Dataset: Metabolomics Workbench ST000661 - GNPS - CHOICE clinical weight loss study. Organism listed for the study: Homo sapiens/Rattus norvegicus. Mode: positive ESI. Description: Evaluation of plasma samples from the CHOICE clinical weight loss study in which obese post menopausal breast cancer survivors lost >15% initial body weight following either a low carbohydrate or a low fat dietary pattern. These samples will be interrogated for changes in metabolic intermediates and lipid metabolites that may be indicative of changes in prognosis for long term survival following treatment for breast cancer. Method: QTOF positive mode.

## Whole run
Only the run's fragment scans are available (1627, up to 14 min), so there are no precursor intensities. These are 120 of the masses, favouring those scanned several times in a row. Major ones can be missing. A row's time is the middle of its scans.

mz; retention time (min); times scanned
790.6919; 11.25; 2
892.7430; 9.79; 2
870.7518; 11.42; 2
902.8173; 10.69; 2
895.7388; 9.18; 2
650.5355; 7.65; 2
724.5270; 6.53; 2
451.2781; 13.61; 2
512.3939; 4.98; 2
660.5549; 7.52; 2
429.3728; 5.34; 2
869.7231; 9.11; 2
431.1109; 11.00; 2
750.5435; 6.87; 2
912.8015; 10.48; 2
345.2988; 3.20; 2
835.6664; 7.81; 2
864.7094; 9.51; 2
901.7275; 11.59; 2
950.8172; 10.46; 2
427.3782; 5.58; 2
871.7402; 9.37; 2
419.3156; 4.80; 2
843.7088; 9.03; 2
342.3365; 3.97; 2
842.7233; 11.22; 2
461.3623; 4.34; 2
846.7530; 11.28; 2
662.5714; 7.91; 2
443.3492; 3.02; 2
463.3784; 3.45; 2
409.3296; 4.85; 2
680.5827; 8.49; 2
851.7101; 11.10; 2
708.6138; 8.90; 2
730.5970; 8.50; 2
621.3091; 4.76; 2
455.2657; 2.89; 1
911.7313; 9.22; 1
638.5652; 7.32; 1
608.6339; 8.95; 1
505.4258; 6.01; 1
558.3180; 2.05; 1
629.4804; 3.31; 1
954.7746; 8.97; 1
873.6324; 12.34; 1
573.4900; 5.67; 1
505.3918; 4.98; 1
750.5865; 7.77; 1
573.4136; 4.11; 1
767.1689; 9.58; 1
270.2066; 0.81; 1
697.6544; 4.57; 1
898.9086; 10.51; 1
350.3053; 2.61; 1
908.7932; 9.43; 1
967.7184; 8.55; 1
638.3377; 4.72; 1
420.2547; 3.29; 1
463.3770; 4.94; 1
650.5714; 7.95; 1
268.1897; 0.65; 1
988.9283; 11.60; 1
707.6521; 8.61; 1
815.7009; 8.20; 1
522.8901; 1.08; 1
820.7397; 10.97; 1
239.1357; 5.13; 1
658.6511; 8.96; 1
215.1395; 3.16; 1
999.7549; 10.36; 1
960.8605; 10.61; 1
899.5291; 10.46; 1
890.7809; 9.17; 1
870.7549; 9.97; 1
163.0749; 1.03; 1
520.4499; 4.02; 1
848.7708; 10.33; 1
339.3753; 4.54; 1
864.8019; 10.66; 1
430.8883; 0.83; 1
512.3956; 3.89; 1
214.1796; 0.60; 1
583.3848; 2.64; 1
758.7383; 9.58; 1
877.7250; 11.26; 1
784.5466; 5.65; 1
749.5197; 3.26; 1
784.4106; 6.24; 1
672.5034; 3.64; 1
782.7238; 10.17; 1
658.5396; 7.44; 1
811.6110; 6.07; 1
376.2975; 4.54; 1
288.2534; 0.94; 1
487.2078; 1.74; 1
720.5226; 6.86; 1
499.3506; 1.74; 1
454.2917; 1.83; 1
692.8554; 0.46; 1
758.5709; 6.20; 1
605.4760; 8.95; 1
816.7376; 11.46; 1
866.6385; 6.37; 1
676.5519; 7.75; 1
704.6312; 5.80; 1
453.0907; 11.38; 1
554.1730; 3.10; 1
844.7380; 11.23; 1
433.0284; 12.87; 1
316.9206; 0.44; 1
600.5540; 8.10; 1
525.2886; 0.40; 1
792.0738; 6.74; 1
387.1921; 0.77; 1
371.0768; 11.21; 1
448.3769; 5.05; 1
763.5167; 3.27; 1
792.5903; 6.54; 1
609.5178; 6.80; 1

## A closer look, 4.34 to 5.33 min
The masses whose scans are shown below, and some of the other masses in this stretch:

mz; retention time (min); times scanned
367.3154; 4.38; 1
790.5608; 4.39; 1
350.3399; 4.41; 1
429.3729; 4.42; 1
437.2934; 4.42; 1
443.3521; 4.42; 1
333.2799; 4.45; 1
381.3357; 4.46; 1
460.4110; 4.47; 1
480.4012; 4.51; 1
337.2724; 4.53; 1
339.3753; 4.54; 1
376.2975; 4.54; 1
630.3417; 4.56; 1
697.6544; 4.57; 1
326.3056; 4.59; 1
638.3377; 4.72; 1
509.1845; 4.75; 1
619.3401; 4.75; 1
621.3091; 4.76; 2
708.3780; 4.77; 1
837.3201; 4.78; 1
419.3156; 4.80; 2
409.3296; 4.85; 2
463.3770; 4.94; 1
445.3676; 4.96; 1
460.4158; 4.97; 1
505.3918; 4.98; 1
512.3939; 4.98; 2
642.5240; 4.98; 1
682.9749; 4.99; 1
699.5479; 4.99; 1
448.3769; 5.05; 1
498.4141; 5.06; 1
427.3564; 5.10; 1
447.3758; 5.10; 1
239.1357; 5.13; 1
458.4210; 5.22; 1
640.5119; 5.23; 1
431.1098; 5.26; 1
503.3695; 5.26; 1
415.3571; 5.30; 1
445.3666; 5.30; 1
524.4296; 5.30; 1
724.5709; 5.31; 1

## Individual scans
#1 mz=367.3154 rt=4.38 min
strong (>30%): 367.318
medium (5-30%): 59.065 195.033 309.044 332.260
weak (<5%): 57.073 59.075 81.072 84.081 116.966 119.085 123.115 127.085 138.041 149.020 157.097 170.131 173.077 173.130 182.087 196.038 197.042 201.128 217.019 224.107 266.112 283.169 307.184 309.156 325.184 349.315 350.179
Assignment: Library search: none. Formula: undetermined. By mass alone: 119.085 C9H11+, 84.081 C5H10N+.

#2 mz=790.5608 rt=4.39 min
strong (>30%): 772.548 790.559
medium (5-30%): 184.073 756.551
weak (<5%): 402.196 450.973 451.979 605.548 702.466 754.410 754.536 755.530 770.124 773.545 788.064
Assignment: Ion formula probably C42H81NO10P+.
Annotated peaks:
790.559 C42H81NO10P+ precursor
772.548 C42H79NO9P+ (loss of H2O)
754.536 C42H77NO8P+ (loss of 2 H2O)
605.548 C39H73O4+ (loss of C3H8NO6P)
184.073 C5H15NO4P+

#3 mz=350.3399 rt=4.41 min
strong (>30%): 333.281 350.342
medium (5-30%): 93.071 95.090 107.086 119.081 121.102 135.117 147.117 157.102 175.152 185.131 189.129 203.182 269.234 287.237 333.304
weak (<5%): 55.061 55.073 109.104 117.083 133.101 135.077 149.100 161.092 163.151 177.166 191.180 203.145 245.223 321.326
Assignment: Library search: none. Formula: undetermined. By mass alone: 147.117 C11H15+, 135.117 C10H15+, 133.101 C10H13+, 121.102 C9H13+, 119.081 C4H11N2O2+, 107.086 C8H11+.

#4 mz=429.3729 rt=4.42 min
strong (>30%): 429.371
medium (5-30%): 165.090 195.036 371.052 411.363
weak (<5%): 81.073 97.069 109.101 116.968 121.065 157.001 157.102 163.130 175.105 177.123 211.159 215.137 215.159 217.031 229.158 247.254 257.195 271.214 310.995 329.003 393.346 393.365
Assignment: Ion formula probably C29H49O2+.

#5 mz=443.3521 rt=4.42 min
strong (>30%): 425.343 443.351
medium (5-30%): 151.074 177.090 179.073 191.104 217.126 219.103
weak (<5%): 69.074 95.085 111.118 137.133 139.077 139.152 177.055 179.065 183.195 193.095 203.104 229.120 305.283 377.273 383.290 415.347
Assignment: Ion formula probably C29H47O3+.
Annotated peaks:
443.351 C29H47O3+ precursor
425.343 C29H45O2+ (loss of H2O)
305.283 C21H37O+ (loss of C8H10O2)
177.090 C11H13O2+
177.055 C10H9O3+
137.133 C10H17+
95.085 C7H11+

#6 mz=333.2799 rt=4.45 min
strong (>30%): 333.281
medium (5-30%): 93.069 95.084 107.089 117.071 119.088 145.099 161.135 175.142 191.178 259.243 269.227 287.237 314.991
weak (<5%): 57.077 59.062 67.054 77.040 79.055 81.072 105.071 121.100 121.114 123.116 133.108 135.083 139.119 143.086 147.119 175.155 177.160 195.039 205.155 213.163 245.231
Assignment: Ion formula probably C22H37O2+.

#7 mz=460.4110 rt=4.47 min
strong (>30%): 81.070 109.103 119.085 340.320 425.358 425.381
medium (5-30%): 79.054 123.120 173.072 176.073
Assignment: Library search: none. Formula: undetermined. By mass alone: 119.085 C9H11+, 81.070 C6H9+, 79.054 C6H7+.

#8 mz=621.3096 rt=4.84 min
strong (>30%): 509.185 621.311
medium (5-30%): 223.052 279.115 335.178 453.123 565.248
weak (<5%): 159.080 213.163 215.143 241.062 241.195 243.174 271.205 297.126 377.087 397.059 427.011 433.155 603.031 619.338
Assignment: Ion C33H51O7P2+, likely [M+H]+ of C33H50O7P2; structure open. Likely class: Benzene and substituted derivatives.
Annotated peaks:
621.311 C33H51O7P2+ precursor
565.248 C29H43O7P2+ (loss of C4H8)
509.185 C25H35O7P2+ (loss of C8H16)
453.123 C21H27O7P2+ (loss of C12H24)
433.155 C19H31O7P2+ (loss of C14H20)
397.059 C17H19O7P2+
335.178 C19H28O3P+
279.115 C15H20O3P+
271.205 C19H27O+
223.052 C11H12O3P+
215.143 C15H19O+

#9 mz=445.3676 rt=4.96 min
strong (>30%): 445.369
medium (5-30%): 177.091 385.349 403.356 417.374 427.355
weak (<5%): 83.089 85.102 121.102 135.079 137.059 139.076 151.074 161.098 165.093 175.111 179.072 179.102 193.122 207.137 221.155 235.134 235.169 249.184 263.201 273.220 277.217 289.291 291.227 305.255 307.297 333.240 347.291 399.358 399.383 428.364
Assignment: The ion is C29H49O3+.
Annotated peaks:
445.369 C29H49O3+ precursor
427.355 C29H47O2+ (loss of H2O)
417.374 C28H49O2+ (loss of CO)
403.356 C27H47O2+ (loss of C2H2O)
385.349 C27H45O+ (loss of C2H4O2)
289.291 C21H37+ (loss of C8H12O3)
277.217 C18H29O2+ (loss of C11H20O)
273.220 C19H29O+ (loss of C10H20O2)
263.201 C17H27O2+ (loss of C12H22O)
249.184 C16H25O2+ (loss of C13H24O)
235.169 C15H23O2+
235.134 C14H19O3+
221.155 C14H21O2+
207.137 C13H19O2+
193.122 C12H17O2+
177.091 C11H13O2+
175.111 C12H15O+
139.076 C8H11O2+
137.059 C8H9O2+
121.102 C9H13+
85.102 C6H13+

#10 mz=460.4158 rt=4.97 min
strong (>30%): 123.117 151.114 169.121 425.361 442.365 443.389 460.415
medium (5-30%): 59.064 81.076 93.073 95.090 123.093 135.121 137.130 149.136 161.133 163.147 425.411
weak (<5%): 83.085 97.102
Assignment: Ion formula probably C30H54NO2+. Another ion of the same compound would help confirm this.

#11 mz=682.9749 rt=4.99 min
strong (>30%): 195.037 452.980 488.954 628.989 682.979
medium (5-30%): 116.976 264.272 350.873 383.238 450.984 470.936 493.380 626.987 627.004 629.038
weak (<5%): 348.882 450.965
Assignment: Likely inorganic or metal-containing ion.

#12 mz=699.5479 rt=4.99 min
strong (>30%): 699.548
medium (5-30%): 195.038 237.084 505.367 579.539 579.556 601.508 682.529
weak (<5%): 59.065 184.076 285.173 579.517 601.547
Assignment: Ion formula probably C39H76N2O6P+. A better scan would help confirm this.
Annotated peaks:
699.548 C39H76N2O6P+ precursor
601.547 C35H74N2O3P+ (loss of C4H2O3)
601.508 C34H70N2O4P+ (loss of C5H6O2)
505.367 C27H54O6P+ (loss of C12H22N2)
184.076 C12H10NO+

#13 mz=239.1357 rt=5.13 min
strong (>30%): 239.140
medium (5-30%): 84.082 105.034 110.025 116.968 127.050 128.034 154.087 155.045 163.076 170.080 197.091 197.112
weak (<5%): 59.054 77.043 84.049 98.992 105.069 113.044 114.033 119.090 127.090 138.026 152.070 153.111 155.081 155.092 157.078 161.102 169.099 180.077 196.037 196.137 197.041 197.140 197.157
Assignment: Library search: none. Formula: undetermined.

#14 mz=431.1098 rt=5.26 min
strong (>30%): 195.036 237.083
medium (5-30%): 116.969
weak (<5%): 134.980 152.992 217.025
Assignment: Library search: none. Candidate ion formulas, none certain: C21H23N2O4S2+, score 0.20.

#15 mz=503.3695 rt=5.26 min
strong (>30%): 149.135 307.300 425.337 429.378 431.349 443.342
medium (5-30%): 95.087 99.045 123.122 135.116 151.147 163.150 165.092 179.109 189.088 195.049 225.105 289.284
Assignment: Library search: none. Formula: undetermined. By mass alone: 165.092 C10H13O2+, 135.116 C10H15+.

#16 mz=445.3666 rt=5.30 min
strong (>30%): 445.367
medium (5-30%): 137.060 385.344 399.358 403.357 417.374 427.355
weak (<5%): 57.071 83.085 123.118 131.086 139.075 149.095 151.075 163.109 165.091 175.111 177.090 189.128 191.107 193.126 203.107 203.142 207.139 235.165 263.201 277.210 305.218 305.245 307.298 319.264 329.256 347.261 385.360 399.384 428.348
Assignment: The ion is C29H49O3+. Likely class: Prenol lipids.
Structure candidates for C29H48O3 [M+H]+, most likely first:
0.17 CC(=O)Oc1cc(C)c2c(c1)CCC(C)(CCCC(C)CCCC(C)CCCC(C)C)O2
0.05 CC(=CCC1=C(C)C(=O)C2(C)OC2(C)C1=O)CCCC(C)CCCC(C)CCCC(C)C
0.03 Cc1c(C)c2c(c(C)c1O)CC(=O)C(C)(CCCC(C)CCCC(C)CCCC(C)C)O2
0.75 none of these
Annotated peaks:
445.367 C29H49O3+ precursor
427.355 C29H47O2+ (loss of H2O)
417.374 C28H49O2+ (loss of CO)
403.357 C27H47O2+ (loss of C2H2O)
319.264 C21H35O2+ (loss of C8H14O)
263.201 C17H27O2+ (loss of C12H22O)
207.139 C13H19O2+
203.142 C14H19O+
203.107 C13H15O2+
191.107 C12H15O2+
189.128 C13H17O+
165.091 C10H13O2+
151.075 C9H11O2+
139.075 C8H11O2+
137.060 C8H9O2+
131.086 C10H11+
123.118 C9H15+
83.085 C6H11+

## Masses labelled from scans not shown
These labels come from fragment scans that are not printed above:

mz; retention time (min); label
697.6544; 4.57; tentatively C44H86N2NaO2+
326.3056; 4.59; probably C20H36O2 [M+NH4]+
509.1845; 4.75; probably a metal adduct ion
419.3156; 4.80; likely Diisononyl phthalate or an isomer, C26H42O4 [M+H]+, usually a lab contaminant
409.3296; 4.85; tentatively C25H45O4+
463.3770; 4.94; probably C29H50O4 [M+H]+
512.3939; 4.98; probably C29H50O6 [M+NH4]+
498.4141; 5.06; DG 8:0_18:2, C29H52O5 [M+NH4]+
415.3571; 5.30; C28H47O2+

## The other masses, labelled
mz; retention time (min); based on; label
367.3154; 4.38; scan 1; not assigned
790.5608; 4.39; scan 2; tentatively C42H81NO10P+
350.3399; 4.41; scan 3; not assigned
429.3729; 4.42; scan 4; tentatively C29H49O2+
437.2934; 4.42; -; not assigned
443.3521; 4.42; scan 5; tentatively C29H47O3+
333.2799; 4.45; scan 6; tentatively C22H37O2+
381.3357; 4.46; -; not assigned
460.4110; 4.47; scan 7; not assigned
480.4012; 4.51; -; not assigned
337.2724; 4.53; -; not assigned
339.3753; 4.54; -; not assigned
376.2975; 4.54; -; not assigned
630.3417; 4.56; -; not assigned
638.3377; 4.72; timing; probably [M+NH4]+ of the molecule that gives 621.3091 (C33H50O7P2)
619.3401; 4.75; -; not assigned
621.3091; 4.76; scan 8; probably C33H50O7P2 [M+H]+
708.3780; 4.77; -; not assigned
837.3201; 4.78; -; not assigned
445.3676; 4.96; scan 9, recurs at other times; C29H49O3+ (perhaps background, or a peak's tail)
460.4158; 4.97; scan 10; tentatively C30H54NO2+
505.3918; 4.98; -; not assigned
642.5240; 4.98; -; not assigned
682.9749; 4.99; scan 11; probably an inorganic or metal-containing ion
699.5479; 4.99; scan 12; tentatively C39H76N2O6P+
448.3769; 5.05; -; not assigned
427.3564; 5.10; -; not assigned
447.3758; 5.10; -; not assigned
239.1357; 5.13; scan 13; not assigned
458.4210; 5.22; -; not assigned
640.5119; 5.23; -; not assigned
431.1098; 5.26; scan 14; not assigned
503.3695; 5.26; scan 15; not assigned
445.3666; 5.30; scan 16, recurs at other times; C29H49O3+ (perhaps background, or a peak's tail)
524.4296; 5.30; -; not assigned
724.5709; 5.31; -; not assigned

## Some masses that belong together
- At 4.76 min, 2 masses probably come from one molecule, C33H50O7P2: 621.3091 [M+H]+ and 638.3377 [M+NH4]+.